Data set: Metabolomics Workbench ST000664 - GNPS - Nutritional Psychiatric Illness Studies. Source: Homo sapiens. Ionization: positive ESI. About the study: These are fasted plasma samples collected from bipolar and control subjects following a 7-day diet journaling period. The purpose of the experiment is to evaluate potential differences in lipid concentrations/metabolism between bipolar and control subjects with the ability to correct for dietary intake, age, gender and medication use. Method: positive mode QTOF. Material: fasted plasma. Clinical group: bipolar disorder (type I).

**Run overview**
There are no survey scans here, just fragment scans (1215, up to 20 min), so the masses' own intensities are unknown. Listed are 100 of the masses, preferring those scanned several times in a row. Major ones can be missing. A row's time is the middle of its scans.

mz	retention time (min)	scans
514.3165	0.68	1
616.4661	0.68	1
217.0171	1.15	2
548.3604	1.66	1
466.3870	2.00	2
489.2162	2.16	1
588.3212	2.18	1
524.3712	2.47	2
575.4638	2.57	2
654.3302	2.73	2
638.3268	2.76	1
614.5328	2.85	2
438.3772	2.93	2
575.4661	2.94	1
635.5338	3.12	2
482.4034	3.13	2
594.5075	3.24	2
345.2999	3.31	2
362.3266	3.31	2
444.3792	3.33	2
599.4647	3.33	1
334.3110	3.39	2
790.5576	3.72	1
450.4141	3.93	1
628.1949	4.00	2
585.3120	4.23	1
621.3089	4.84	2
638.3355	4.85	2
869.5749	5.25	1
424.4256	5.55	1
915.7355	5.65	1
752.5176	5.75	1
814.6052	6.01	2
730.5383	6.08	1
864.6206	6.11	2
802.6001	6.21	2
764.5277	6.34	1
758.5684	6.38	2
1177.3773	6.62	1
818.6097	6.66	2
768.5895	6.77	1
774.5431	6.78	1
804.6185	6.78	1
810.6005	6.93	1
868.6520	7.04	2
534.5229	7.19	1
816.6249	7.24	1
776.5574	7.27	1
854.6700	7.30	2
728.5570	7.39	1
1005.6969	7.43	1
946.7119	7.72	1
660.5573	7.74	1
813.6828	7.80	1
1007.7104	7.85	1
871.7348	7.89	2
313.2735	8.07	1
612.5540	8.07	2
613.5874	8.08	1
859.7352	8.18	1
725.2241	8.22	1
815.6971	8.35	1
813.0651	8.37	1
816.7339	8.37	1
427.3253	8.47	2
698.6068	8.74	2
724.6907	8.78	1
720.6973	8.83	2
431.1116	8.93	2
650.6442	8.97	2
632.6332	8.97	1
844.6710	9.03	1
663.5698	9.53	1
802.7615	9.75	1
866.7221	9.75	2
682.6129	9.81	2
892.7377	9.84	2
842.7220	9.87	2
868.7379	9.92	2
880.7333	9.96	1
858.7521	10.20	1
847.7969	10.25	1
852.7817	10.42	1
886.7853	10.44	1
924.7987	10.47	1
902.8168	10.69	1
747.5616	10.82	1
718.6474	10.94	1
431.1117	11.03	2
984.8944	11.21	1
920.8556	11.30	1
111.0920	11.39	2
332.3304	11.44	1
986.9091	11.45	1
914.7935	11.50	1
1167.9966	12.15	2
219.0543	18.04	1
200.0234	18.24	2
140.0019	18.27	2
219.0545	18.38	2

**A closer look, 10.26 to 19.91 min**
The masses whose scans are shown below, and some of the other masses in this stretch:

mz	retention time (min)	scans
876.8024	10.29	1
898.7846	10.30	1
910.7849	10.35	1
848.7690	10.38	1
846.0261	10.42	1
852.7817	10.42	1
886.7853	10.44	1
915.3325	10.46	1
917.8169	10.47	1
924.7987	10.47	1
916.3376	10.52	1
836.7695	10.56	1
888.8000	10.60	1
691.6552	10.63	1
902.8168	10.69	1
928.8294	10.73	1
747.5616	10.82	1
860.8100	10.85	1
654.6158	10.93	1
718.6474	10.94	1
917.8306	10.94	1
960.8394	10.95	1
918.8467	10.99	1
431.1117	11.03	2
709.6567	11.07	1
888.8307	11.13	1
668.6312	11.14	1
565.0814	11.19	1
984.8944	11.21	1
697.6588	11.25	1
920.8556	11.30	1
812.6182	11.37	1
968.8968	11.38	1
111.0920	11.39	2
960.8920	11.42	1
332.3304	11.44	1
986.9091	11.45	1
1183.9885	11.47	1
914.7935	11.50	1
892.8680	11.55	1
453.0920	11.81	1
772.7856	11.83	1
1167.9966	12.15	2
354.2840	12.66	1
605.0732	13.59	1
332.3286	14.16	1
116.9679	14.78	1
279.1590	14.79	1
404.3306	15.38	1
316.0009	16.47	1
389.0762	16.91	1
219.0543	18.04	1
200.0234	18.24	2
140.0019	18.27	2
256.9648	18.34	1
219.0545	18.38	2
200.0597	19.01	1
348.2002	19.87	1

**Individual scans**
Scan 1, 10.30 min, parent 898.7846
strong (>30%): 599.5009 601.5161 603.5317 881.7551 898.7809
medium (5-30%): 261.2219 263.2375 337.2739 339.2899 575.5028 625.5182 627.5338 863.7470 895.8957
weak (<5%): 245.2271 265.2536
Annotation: Formula only (level 4): ion C57H104NO6+; adduct uncertain.
Peak assignments:
  m/z 261.2219 C18H29O+
  m/z 263.2375 C18H31O+
  m/z 265.2536 C18H33O+
  m/z 337.2739 C21H37O3+
  m/z 339.2899 C21H39O3+
  m/z 575.5028 C37H67O4+
  m/z 625.5182 C41H69O4+
  m/z 627.5338 C41H71O4+
  m/z 863.7470 C57H99O5+ (H2O + NH3 lost)
  m/z 898.7809 C57H104NO6+ (precursor)

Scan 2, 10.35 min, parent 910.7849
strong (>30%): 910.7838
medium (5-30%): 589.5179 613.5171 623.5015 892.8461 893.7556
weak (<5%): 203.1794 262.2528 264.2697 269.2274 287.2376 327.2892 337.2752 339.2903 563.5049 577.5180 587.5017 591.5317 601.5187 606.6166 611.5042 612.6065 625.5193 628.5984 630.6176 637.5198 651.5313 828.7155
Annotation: Ion formula C58H104NO6+; adduct and structure open.
Peak assignments:
  m/z 203.1794 C15H23+
  m/z 262.2528 C18H32N+
  m/z 264.2697 C18H34N+
  m/z 269.2274 C20H29+
  m/z 287.2376 C20H31O+
  m/z 327.2892 C20H39O3+
  m/z 339.2903 C21H39O3+
  m/z 563.5049 C36H67O4+
  m/z 577.5180 C37H69O4+
  m/z 587.5017 C38H67O4+
  m/z 589.5179 C38H69O4+
  m/z 601.5187 C39H69O4+
  m/z 606.6166 C40H80NO2+
  m/z 611.5042 C40H67O4+
  m/z 613.5171 C40H69O4+
  m/z 623.5015 C41H67O4+
  m/z 625.5193 C41H69O4+
  m/z 630.6176 C42H80NO2+
  m/z 637.5198 C42H69O4+
  m/z 828.7155 C52H94NO6+ (C6H10 lost)
  m/z 910.7838 C58H104NO6+ (precursor)

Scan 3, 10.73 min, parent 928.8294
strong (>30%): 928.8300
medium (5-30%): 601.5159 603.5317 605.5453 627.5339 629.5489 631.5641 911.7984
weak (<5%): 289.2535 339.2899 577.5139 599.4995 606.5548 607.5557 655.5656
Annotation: Ion formula C59H110NO6+; adduct and structure open.
Peak assignments:
  m/z 627.5339 C41H71O4+
  m/z 629.5489 C41H73O4+
  m/z 631.5641 C41H75O4+
  m/z 655.5656 C43H75O4+
  m/z 928.8300 C59H110NO6+ (precursor)

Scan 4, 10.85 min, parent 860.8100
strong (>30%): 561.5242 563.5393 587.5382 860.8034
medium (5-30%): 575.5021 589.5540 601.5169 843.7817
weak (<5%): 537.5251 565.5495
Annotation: TG O-52:3, C55H102O5, [M+NH4]+ (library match). Only the total of carbons and double bonds is known.
Peak assignments:
  m/z 561.5242 C37H69O3+
  m/z 563.5393 C37H71O3+
  m/z 587.5382 C39H71O3+
  m/z 860.8034 C55H106NO5+ (precursor)

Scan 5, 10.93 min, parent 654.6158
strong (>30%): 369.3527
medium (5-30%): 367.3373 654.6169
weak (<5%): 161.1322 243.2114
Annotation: Fragments are those of a cholesteryl ester. Mass fits CE 17:1, C44H76O2, as [M+NH4]+.
Peak assignments:
  m/z 161.1322 C12H17+
  m/z 367.3373 C27H43+
  m/z 369.3527 C27H45+
  m/z 654.6169 C44H80NO2+ (precursor)

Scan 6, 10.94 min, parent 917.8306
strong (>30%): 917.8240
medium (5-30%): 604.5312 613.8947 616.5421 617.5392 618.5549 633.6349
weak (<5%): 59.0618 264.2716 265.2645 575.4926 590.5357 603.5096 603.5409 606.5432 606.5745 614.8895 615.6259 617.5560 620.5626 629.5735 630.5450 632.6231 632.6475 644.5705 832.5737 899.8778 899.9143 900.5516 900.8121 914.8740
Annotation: Tentative composition C58H110NO6+. The selected precursor is its M+1 isotope peak.

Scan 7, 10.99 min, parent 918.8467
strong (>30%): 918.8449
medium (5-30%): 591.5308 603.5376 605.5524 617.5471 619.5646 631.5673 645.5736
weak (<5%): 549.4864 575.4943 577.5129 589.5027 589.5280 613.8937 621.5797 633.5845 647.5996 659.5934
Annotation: Lipid: TG 55:2 (C58H108O6, [M+NH4]+).
Peak assignments:
  m/z 603.5376 C39H71O4+
  m/z 605.5524 C39H73O4+
  m/z 619.5646 C40H75O4+
  m/z 621.5797 C40H77O4+
  m/z 631.5673 C41H75O4+
  m/z 633.5845 C41H77O4+
  m/z 645.5736 C41H75NO4+•
  m/z 647.5996 C42H79O4+
  m/z 918.8449 C58H112NO6+ (precursor)

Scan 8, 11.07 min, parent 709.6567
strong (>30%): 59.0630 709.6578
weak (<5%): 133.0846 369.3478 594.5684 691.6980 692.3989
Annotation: Tentative composition C47H85N2O2+. Another ion of the same compound would help confirm this.

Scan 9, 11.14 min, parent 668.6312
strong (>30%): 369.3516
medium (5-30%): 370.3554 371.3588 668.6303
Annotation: CE 18:1, C45H78O2, [M+NH4]+; cholesteryl ester by its class-specific fragments.
Peak assignments:
  m/z 369.3516 C27H45+
  m/z 668.6303 C45H82NO2+ (precursor)

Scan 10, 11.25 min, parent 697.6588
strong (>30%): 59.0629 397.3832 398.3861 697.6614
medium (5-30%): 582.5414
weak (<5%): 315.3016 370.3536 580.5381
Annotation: Tentative composition C46H85N2O2+. Another ion of the same compound would help confirm this.
Peak assignments:
  m/z 397.3832 C29H49+
  m/z 582.5414 C40H70O2+•
  m/z 697.6614 C46H85N2O2+ (precursor)

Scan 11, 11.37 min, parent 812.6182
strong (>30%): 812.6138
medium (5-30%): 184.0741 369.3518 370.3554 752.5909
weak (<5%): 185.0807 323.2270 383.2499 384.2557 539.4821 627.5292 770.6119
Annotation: Lipid: PC 38:3 (C46H86NO8P, [M+H]+).
Peak assignments:
  m/z 184.0741 C5H15NO4P+
  m/z 185.0807 C9H13O4+
  m/z 323.2270 C22H29NO+•
  m/z 369.3518 C27H45+
  m/z 384.2557 C24H34NO3+
  m/z 539.4821 C37H63O2+
  m/z 770.6119 C44H85NO7P+ (C2H2O lost)
  m/z 812.6138 C46H87NO8P+ (precursor)

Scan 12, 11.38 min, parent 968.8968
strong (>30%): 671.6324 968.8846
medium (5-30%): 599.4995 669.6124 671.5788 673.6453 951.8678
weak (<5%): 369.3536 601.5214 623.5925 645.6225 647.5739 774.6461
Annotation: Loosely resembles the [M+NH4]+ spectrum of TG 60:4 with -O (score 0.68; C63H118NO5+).

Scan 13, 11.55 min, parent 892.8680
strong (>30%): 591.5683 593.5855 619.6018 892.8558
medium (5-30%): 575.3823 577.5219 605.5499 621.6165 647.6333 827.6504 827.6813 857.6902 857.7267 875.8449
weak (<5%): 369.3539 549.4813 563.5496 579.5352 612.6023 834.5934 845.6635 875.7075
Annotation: Tentative composition C57H114NO5+.
Peak assignments:
  m/z 369.3539 C27H45+
  m/z 579.5352 C37H71O4+
  m/z 593.5855 C39H77O3+
  m/z 619.6018 C41H79O3+
  m/z 621.6165 C41H81O3+
  m/z 647.6333 C43H83O3+
  m/z 875.8449 C57H111O5+ (NH3 lost)

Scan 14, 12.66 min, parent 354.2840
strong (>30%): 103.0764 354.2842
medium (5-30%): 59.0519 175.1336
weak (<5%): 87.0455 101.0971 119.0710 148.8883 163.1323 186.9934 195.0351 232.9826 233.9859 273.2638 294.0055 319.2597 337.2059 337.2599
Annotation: [M+NH4]+ of C17H36O6; a weak lead is CCCCOCCOCCOCOCCOCCOCCCC or something close to it.
Peak assignments:
  m/z 101.0971 C6H13O+
  m/z 103.0764 C5H11O2+
  m/z 119.0710 C5H11O3+
  m/z 163.1323 C8H19O3+ (C9H21NO3 lost)
  m/z 175.1336 C9H19O3+
  m/z 337.2599 C17H37O6+ (NH3 lost)
  m/z 354.2842 C17H40NO6+ (precursor)
Chance of each structure for C17H36O6 [M+NH4]+:
  CCCCOCCOCCOCOCCOCCOCCCC, p=39%
  other, p=61%

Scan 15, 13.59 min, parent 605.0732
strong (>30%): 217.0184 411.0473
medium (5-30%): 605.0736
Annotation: Ranked ion formulas (unconfirmed): C24H22NaO17+ 0.46; C21H21N2O19+ 0.11.

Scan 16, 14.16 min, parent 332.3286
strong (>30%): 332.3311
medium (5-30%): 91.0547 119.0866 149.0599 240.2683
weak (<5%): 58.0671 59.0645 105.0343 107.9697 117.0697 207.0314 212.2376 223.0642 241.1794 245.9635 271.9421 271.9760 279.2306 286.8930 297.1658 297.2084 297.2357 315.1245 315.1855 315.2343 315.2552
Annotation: Tentative composition C23H42N+.

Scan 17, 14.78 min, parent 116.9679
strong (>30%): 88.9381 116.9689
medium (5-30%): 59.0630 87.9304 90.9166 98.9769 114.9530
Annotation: Likely inorganic or metal-containing ion.

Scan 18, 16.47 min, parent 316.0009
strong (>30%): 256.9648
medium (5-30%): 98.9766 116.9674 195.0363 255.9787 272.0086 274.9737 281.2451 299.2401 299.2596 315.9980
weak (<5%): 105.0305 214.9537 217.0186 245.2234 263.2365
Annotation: Likely inorganic or metal-containing ion.

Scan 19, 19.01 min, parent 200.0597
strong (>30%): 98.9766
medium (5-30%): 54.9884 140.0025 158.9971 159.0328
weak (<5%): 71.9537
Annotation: Likely calcium adduct ion: CaC7H14NO3+.

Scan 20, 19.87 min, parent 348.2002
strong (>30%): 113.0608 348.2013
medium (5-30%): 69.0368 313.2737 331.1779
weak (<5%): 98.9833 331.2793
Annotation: [M+NH4]+ of C16H26O7; a weak lead is Tetraethylene glycol dimethacrylate, C=C(C)C(=O)OCCOCCOCCOCCOC(=O)C(=C)C or something close to it.
Peak assignments:
  m/z 113.0608 C6H9O2+
  m/z 331.1779 C16H27O7+ (NH3 lost)
  m/z 348.2013 C16H30NO7+ (precursor)
Chance of each structure for C16H26O7 [M+NH4]+:
  Tetraethylene glycol dimethacrylate, C=C(C)C(=O)OCCOCCOCCOCCOC(=O)C(=C)C, p=42%
  other, p=58%

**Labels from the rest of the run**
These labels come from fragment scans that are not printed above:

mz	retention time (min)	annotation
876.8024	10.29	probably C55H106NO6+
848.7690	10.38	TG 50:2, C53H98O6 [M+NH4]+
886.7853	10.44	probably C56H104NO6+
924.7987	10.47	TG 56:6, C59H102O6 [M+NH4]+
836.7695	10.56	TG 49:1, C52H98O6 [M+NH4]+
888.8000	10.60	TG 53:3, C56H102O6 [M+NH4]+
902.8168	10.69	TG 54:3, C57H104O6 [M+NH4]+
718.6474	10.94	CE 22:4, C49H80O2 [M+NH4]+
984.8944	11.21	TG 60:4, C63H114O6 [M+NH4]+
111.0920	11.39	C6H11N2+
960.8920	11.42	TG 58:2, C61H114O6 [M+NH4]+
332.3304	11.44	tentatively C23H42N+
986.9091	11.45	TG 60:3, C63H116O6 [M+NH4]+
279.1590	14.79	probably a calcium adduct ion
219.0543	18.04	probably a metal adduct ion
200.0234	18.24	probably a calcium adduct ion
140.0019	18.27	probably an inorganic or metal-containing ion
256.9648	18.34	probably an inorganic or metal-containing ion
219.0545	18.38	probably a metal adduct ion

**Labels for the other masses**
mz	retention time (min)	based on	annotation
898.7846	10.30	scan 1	C57H104NO6+
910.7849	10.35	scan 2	C58H104NO6+
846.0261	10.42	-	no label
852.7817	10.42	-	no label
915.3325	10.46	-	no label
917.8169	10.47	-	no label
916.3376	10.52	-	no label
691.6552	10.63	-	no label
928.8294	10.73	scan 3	C59H110NO6+
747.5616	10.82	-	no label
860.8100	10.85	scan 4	putatively TG O-52:3, C55H102O5 [M+NH4]+
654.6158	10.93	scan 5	CE 17:1, C44H76O2 [M+NH4]+
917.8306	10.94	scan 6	perhaps an isotope peak of C58H110NO6+
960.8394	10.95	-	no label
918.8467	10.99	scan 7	TG 55:2, C58H108O6 [M+NH4]+
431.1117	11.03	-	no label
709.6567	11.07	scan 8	tentatively C47H85N2O2+
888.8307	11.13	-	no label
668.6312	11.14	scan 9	CE 18:1, C45H78O2 [M+NH4]+
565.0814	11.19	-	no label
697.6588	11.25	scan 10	tentatively C46H85N2O2+
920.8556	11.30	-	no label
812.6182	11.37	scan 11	PC 38:3, C46H86NO8P [M+H]+
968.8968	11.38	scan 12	no label
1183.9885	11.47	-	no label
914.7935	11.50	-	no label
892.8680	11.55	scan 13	tentatively C57H114NO5+
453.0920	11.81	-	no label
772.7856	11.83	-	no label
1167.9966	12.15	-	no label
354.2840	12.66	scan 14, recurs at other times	tentatively CCCCOCCOCCOCOCCOCCOCCCC or an isomer, C17H36O6 [M+NH4]+, usually a lab contaminant (perhaps background, or a peak's tail)
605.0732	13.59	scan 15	no label
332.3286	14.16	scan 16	tentatively C23H42N+
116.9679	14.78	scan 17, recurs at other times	probably an inorganic or metal-containing ion (perhaps background, or a peak's tail)
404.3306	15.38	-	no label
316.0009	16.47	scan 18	probably an inorganic or metal-containing ion
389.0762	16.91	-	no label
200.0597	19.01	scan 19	probably a calcium adduct ion
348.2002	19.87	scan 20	tentatively Tetraethylene glycol dimethacrylate or an isomer, C16H26O7 [M+NH4]+, usually a lab contaminant